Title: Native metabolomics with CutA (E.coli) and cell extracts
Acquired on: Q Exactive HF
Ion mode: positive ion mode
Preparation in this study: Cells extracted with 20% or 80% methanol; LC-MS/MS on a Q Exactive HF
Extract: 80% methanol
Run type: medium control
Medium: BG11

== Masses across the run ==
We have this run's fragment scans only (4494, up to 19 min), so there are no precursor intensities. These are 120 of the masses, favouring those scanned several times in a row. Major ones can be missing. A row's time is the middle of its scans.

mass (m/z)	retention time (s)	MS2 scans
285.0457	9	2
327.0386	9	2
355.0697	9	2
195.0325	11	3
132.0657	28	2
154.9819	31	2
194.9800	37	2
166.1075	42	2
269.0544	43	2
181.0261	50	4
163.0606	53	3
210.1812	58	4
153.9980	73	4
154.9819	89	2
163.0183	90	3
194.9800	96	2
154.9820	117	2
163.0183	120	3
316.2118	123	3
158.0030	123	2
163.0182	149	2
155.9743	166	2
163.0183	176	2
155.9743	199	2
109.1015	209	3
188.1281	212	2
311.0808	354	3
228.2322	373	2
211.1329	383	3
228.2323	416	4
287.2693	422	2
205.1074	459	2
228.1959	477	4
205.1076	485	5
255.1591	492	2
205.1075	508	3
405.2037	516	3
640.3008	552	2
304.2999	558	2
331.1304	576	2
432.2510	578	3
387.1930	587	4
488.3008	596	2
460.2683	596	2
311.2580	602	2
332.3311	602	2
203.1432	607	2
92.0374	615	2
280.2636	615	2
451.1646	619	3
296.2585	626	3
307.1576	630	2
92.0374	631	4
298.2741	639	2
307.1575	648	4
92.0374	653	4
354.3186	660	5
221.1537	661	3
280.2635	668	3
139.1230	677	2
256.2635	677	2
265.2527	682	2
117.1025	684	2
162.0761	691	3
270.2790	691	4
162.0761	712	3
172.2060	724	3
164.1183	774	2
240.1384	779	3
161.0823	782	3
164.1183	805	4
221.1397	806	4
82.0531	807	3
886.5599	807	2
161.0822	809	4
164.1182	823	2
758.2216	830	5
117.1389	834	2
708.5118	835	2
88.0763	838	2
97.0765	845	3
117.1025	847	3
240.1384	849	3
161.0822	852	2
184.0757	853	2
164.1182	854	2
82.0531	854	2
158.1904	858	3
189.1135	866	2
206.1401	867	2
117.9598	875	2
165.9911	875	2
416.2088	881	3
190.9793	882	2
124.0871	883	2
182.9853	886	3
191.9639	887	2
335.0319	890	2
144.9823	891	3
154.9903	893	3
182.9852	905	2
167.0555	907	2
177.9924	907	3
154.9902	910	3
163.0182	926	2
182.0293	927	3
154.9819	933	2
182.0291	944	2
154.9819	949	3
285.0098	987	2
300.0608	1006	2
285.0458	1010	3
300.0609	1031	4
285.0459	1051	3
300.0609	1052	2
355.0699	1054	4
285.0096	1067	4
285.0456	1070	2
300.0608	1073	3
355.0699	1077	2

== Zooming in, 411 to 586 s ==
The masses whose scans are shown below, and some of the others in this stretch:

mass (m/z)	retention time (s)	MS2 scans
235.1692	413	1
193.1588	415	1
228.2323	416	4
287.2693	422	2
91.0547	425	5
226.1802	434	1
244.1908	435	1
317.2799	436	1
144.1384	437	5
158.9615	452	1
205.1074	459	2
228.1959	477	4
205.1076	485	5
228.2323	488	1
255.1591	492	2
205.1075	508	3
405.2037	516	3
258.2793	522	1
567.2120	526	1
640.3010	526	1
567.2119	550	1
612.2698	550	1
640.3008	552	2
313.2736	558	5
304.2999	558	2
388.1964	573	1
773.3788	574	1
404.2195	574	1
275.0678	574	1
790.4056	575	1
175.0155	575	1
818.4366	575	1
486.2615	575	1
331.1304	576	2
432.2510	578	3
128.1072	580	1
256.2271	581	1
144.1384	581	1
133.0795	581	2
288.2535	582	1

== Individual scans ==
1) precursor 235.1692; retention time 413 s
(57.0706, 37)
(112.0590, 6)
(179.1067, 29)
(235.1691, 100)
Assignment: Tentatively 3,5-Ditert-butyl-4-hydroxybenzaldehyde, CC(C)(C)c1cc(C=O)cc(C(C)(C)C)c1O or a related isomer (C15H22O2, [M+H]+). Confidence 0.52.
Ranked candidates for C15H22O2 [M+H]+:
  3,5-Ditert-butyl-4-hydroxybenzaldehyde, CC(C)(C)c1cc(C=O)cc(C(C)(C)C)c1O, p=0.48
  3,5-Di-tert-butylsalicylaldehyde, CC(C)(C)c1cc(C=O)c(O)c(C(C)(C)C)c1, p=0.16
  2,4-ditert-butyl-3-hydroxybenzaldehyde, CC(C)(C)c1ccc(C=O)c(C(C)(C)C)c1O, p=0.03
  other, p=0.33
Peaks:
  57.0706 C4H9+ loss of C11H14O2
  179.1067 C11H15O2+ loss of C4H8
  235.1691 precursor

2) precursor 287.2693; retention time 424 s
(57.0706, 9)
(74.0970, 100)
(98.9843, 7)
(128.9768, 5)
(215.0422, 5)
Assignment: Likely formula C16H34N2O2 ([M+H]+, ion C16H35N2O2+). Confidence 0.78.
Peaks:
  57.0706 C4H9+
  74.0970 C4H12N+

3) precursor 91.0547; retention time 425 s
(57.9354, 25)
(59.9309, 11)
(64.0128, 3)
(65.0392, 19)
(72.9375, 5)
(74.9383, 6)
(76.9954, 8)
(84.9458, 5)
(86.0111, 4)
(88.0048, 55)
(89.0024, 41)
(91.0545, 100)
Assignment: Best ion formula, uncertain: C7H7+. This spectrum alone may not be enough to confirm it. Much of the strong signal is not assigned to this ion.

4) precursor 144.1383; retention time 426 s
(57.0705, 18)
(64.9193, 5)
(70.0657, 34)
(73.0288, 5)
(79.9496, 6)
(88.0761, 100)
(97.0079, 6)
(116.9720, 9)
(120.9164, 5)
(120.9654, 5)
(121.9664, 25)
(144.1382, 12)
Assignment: Tentatively Valnoctamide, CCC(C)C(CC)C(N)=O (C8H17NO, [M+H]+). This scan alone may not settle the call. Confidence 0.57.
Ranked candidates for C8H17NO [M+H]+:
  Valnoctamide, CCC(C)C(CC)C(N)=O, p=0.57
  1-tert-butylpyrrolidin-3-ol, CC(C)(C)N1CCC(O)C1, p=0.04
  other, p=0.39
Peaks:
  57.0705 C4H9+ loss of C4H9NO
  70.0657 C4H8N+ loss of C4H10O
  88.0761 C4H10NO+ loss of C4H8
  144.1382 precursor

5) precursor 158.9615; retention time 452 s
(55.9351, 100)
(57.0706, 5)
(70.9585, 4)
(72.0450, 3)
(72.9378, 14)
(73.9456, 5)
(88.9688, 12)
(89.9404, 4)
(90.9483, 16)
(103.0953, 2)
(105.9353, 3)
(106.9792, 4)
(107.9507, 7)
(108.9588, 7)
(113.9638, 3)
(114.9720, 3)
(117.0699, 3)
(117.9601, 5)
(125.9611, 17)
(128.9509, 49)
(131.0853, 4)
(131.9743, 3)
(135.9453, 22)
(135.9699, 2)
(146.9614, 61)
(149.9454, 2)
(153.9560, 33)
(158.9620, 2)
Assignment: Reads as salt cluster ion. Confidence 0.80.

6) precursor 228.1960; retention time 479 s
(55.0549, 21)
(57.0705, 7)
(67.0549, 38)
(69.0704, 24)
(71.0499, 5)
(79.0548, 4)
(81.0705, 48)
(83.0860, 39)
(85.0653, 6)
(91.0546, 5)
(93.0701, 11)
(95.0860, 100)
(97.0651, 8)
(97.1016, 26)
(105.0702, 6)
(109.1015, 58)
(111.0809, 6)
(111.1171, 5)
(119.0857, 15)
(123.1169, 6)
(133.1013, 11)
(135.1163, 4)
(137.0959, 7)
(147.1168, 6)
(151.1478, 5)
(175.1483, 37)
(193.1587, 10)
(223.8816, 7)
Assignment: The ion is C13H26NO2+. Confidence 1.00.
Peaks:
  55.0549 C4H7+ loss of C9H19NO2
  57.0705 C4H9+ loss of C9H17NO2
  67.0549 C5H7+ loss of C8H19NO2
  69.0704 C5H9+ loss of C8H17NO2
  71.0499 C4H7O+ loss of C9H19NO
  79.0548 C6H7+
  81.0705 C6H9+ loss of C7H17NO2
  83.0860 C6H11+ loss of C7H15NO2
  85.0653 C5H9O+ loss of C8H17NO
  91.0546 C7H7+
  93.0701 C7H9+
  95.0860 C7H11+ loss of C6H15NO2
  97.0651 C6H9O+ loss of C7H17NO
  97.1016 C7H13+ loss of C6H13NO2
  105.0702 C8H9+
  109.1015 C8H13+ loss of C5H13NO2
  111.0809 C7H11O+ loss of C6H15NO
  111.1171 C8H15+ loss of C5H11NO2
  119.0857 C9H11+
  123.1169 C9H15+ loss of C4H11NO2
  133.1013 C10H13+
  147.1168 C11H15+
  151.1478 C11H19+ loss of C2H7NO2
  175.1483 C13H19+ loss of 2 H2O + NH3
  193.1587 C13H21O+ loss of H2O + NH3

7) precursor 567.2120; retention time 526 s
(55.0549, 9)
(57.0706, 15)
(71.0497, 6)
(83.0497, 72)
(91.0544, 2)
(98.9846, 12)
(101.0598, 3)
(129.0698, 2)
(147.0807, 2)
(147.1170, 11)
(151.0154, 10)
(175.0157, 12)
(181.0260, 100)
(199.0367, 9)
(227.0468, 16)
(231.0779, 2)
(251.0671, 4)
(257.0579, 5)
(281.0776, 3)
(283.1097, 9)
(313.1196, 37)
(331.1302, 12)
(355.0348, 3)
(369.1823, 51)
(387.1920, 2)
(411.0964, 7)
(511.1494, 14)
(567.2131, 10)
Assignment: Losses from the precursor: C4H8 to 511.1494. Fragments with one fitting formula: 147.1170 C11H15+, 83.0497 C5H7O+, 71.0497 C4H7O+, 57.0706 C4H9+, 55.0549 C4H7+. Candidate ion formulas, none certain: C29H37NaO8P+ 0.09.

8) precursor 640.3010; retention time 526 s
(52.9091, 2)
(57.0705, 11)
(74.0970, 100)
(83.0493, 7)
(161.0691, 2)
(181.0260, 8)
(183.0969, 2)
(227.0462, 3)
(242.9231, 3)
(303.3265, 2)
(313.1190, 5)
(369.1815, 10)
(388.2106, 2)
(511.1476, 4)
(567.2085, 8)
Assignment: Fragments with one fitting formula: 83.0493 C5H7O+, 74.0970 C4H12N+, 57.0705 C4H9+.

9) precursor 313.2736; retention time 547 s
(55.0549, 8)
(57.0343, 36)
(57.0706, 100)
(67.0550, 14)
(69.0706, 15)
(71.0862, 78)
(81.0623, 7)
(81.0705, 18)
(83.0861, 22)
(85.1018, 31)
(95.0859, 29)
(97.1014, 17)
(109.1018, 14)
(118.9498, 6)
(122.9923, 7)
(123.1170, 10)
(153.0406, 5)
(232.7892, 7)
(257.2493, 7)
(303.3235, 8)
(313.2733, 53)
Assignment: The ion is C19H37O3+. Confidence 1.00. Class: Glycerolipids.
Peaks:
  55.0549 C4H7+
  57.0343 C3H5O+
  57.0706 C4H9+
  67.0550 C5H7+
  69.0706 C5H9+
  71.0862 C5H11+
  81.0705 C6H9+
  83.0861 C6H11+
  85.1018 C6H13+
  95.0859 C7H11+
  97.1014 C7H13+
  109.1018 C8H13+
  123.1170 C9H15+ loss of C10H22O3
  313.2733 precursor

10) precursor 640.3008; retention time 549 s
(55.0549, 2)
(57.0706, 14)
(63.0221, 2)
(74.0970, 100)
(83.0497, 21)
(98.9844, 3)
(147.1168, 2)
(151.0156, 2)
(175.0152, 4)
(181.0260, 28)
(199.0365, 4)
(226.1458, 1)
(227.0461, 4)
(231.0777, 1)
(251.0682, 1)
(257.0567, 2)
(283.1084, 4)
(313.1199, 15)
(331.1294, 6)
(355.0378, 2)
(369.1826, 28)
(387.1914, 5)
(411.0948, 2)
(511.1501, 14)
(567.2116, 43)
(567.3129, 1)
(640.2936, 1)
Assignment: Fragments with one fitting formula: 83.0497 C5H7O+, 74.0970 C4H12N+, 57.0706 C4H9+.

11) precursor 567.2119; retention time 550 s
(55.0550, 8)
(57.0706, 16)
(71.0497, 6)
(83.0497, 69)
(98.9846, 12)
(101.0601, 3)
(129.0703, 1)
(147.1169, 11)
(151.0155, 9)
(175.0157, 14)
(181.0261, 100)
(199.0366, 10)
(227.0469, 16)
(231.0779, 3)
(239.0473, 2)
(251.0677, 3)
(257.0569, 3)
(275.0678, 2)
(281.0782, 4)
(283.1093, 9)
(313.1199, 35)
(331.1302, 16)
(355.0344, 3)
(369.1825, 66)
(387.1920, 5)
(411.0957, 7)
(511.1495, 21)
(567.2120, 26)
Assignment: Losses from the precursor: C4H8 to 511.1495. Fragments with one fitting formula: 147.1169 C11H15+, 83.0497 C5H7O+, 71.0497 C4H7O+, 57.0706 C4H9+, 55.0550 C4H7+.

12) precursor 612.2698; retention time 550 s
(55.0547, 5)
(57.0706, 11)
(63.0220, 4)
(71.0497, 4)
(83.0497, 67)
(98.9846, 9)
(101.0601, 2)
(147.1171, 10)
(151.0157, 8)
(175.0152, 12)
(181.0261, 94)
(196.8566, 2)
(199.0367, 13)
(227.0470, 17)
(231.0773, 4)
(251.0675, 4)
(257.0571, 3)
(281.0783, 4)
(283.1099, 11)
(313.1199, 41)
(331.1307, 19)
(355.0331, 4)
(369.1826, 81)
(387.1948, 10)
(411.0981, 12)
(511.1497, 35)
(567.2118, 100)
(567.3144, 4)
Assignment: Losses from the precursor: C2H7N to 567.2118. Fragments with one fitting formula: 147.1171 C11H15+, 83.0497 C5H7O+, 57.0706 C4H9+, 55.0547 C4H7+. Candidate ion formulas, none certain: C33H39N3NaO7+ 0.15.

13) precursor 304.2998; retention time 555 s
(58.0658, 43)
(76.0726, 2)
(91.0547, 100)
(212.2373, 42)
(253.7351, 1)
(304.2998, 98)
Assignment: Benzododecinium, CCCCCCCCCCCC[N+](C)(C)Cc1ccccc1 or a close isomer (C21H38N, [M]+). Confidence 0.97. Class: Benzene and substituted derivatives.
Peaks:
  58.0658 C3H8N+
  91.0547 C7H7+
  212.2373 C14H30N+ loss of C7H8
  304.2998 precursor

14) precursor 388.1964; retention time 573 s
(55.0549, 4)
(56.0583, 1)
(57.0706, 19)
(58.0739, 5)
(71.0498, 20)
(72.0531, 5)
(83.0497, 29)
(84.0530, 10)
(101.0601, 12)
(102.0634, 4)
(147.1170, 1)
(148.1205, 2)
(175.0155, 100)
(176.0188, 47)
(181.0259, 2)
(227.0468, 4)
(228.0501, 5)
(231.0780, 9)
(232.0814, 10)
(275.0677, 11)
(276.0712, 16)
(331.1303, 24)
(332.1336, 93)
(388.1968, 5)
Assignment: Losses from the precursor: C4H8 to 332.1336. Fragments with one fitting formula: 101.0601 C5H9O2+, 83.0497 C5H7O+, 71.0498 C4H7O+, 57.0706 C4H9+.

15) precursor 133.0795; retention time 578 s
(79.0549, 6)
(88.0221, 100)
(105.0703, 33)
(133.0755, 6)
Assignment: Likely formula C5H12N2S ([M+H]+, ion C5H13N2S+). Confidence 0.97.
Ranked candidates for C5H12N2S [M+H]+:
  Tetramethylthiourea, CN(C)C(=S)N(C)C, p=0.21
  N,N'-Diethylthiourea, CCNC(=S)NCC, p=0.13
  other, p=0.66
Peaks:
  88.0221 C3H6NS+ loss of C2H7N

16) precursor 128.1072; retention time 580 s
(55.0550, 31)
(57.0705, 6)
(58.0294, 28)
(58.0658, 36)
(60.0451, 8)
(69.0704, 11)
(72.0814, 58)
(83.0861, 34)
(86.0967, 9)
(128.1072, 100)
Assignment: The ion is C7H14NO+. Confidence 0.98.
Peaks:
  55.0550 C4H7+ loss of C3H7NO
  57.0705 C4H9+ loss of C3H5NO
  58.0294 C2H4NO+ loss of C5H10
  58.0658 C3H8N+ loss of C4H6O
  60.0451 C2H6NO+ loss of C5H8
  69.0704 C5H9+ loss of C2H5NO
  72.0814 C4H10N+ loss of C3H4O
  83.0861 C6H11+ loss of CH3NO
  86.0967 C5H12N+ loss of C2H2O
  128.1072 precursor

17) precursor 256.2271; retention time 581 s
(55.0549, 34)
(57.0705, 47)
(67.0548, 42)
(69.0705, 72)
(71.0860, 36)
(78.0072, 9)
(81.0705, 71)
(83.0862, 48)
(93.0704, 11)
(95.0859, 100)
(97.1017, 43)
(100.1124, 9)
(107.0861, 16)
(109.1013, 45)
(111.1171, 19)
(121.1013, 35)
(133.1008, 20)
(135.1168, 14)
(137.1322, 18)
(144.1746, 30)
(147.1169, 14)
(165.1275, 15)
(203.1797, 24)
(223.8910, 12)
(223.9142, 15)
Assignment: The ion is C15H30NO2+. Confidence 1.00.
Peaks:
  55.0549 C4H7+
  57.0705 C4H9+ loss of C11H21NO2
  67.0548 C5H7+ loss of C10H23NO2
  69.0705 C5H9+ loss of C10H21NO2
  71.0860 C5H11+ loss of C10H19NO2
  81.0705 C6H9+ loss of C9H21NO2
  83.0862 C6H11+ loss of C9H19NO2
  93.0704 C7H9+
  95.0859 C7H11+ loss of C8H19NO2
  97.1017 C7H13+ loss of C8H17NO2
  107.0861 C8H11+
  109.1013 C8H13+ loss of C7H17NO2
  111.1171 C8H15+ loss of C7H15NO2
  121.1013 C9H13+
  133.1008 C10H13+
  135.1168 C10H15+
  137.1322 C10H17+ loss of C5H13NO2
  203.1797 C15H23+ loss of 2 H2O + NH3

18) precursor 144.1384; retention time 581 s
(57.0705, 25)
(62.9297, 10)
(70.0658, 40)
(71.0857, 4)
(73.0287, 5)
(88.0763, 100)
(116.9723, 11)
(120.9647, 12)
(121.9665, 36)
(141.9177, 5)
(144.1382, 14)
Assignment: Likely formula C8H17NO ([M+H]+, ion C8H18NO+). Confidence 0.93.
Peaks:
  57.0705 C4H9+ loss of C4H9NO
  70.0658 C4H8N+ loss of C4H10O
  71.0857 C5H11+ loss of C3H7NO
  88.0763 C4H10NO+ loss of C4H8
  144.1382 precursor

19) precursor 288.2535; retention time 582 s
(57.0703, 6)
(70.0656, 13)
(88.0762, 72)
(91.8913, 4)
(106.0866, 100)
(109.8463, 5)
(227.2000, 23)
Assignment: Lauryl diethanolamide, CCCCCCCCCCCC(=O)N(CCO)CCO or a close isomer (C16H33NO3, [M+H]+). Confidence 0.99. Class: Fatty Acyls.
Ranked candidates for C16H33NO3 [M+H]+:
  Lauryl diethanolamide, CCCCCCCCCCCC(=O)N(CCO)CCO, p=0.16
  other, p=0.84
Peaks:
  57.0703 C4H9+
  70.0656 C4H8N+
  88.0762 C4H10NO+
  106.0866 C4H12NO2+ loss of C12H22O

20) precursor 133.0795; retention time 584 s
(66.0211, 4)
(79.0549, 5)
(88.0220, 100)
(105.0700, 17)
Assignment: Likely formula C5H12N2S ([M+H]+, ion C5H13N2S+). Confidence 0.97.
Ranked candidates for C5H12N2S [M+H]+:
  Tetramethylthiourea, CN(C)C(=S)N(C)C, p=0.21
  N,N'-Diethylthiourea, CCNC(=S)NCC, p=0.13
  other, p=0.66
Peaks:
  88.0220 C3H6NS+ loss of C2H7N

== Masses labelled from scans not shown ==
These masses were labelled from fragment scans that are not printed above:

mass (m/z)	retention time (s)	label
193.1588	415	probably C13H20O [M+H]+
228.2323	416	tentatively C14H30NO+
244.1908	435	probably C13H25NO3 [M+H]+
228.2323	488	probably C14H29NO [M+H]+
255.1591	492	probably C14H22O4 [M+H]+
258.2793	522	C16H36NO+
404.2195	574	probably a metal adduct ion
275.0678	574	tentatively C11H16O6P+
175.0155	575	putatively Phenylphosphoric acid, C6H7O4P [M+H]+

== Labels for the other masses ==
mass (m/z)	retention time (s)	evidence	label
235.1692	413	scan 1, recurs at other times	tentatively 3,5-Ditert-butyl-4-hydroxybenzaldehyde or an isomer, C15H22O2 [M+H]+, usually a lab contaminant (perhaps background, or a peak's tail)
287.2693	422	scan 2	probably C16H34N2O2 [M+H]+
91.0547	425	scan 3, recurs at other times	tentatively C7H7+ (the spectrum may be mixed) (perhaps background, or a peak's tail)
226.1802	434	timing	probably [M+H-H2O]+ of the molecule that gives 244.1908 (C13H25NO3)
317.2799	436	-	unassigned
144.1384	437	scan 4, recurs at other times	tentatively Valnoctamide, C8H17NO [M+H]+ (perhaps background, or a peak's tail)
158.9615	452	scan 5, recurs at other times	probably a salt cluster ion (perhaps background, or a peak's tail)
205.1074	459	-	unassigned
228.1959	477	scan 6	C13H26NO2+
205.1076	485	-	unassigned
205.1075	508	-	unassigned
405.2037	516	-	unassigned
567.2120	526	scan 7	unassigned
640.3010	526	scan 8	unassigned
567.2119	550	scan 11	unassigned
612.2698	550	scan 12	unassigned
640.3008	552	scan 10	unassigned
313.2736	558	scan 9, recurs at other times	C19H37O3+ (perhaps background, or a peak's tail)
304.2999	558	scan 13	Benzododecinium or an isomer, C21H38N [M]+, usually a lab contaminant
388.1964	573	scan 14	unassigned
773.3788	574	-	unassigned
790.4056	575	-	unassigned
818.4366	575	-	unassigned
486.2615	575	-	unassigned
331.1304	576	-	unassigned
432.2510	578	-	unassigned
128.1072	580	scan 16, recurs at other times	C7H14NO+ (perhaps background, or a peak's tail)
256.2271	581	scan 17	C15H30NO2+
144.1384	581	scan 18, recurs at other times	probably C8H17NO [M+H]+ (perhaps background, or a peak's tail)
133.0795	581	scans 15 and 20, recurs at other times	probably C5H12N2S [M+H]+ (perhaps background, or a peak's tail)
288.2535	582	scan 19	Lauryl diethanolamide or an isomer, C16H33NO3 [M+H]+, usually a lab contaminant

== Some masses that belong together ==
- At 435 s, 2 masses probably come from one molecule, C13H25NO3: 244.1908 [M+H]+ and 226.1802 [M+H-H2O]+.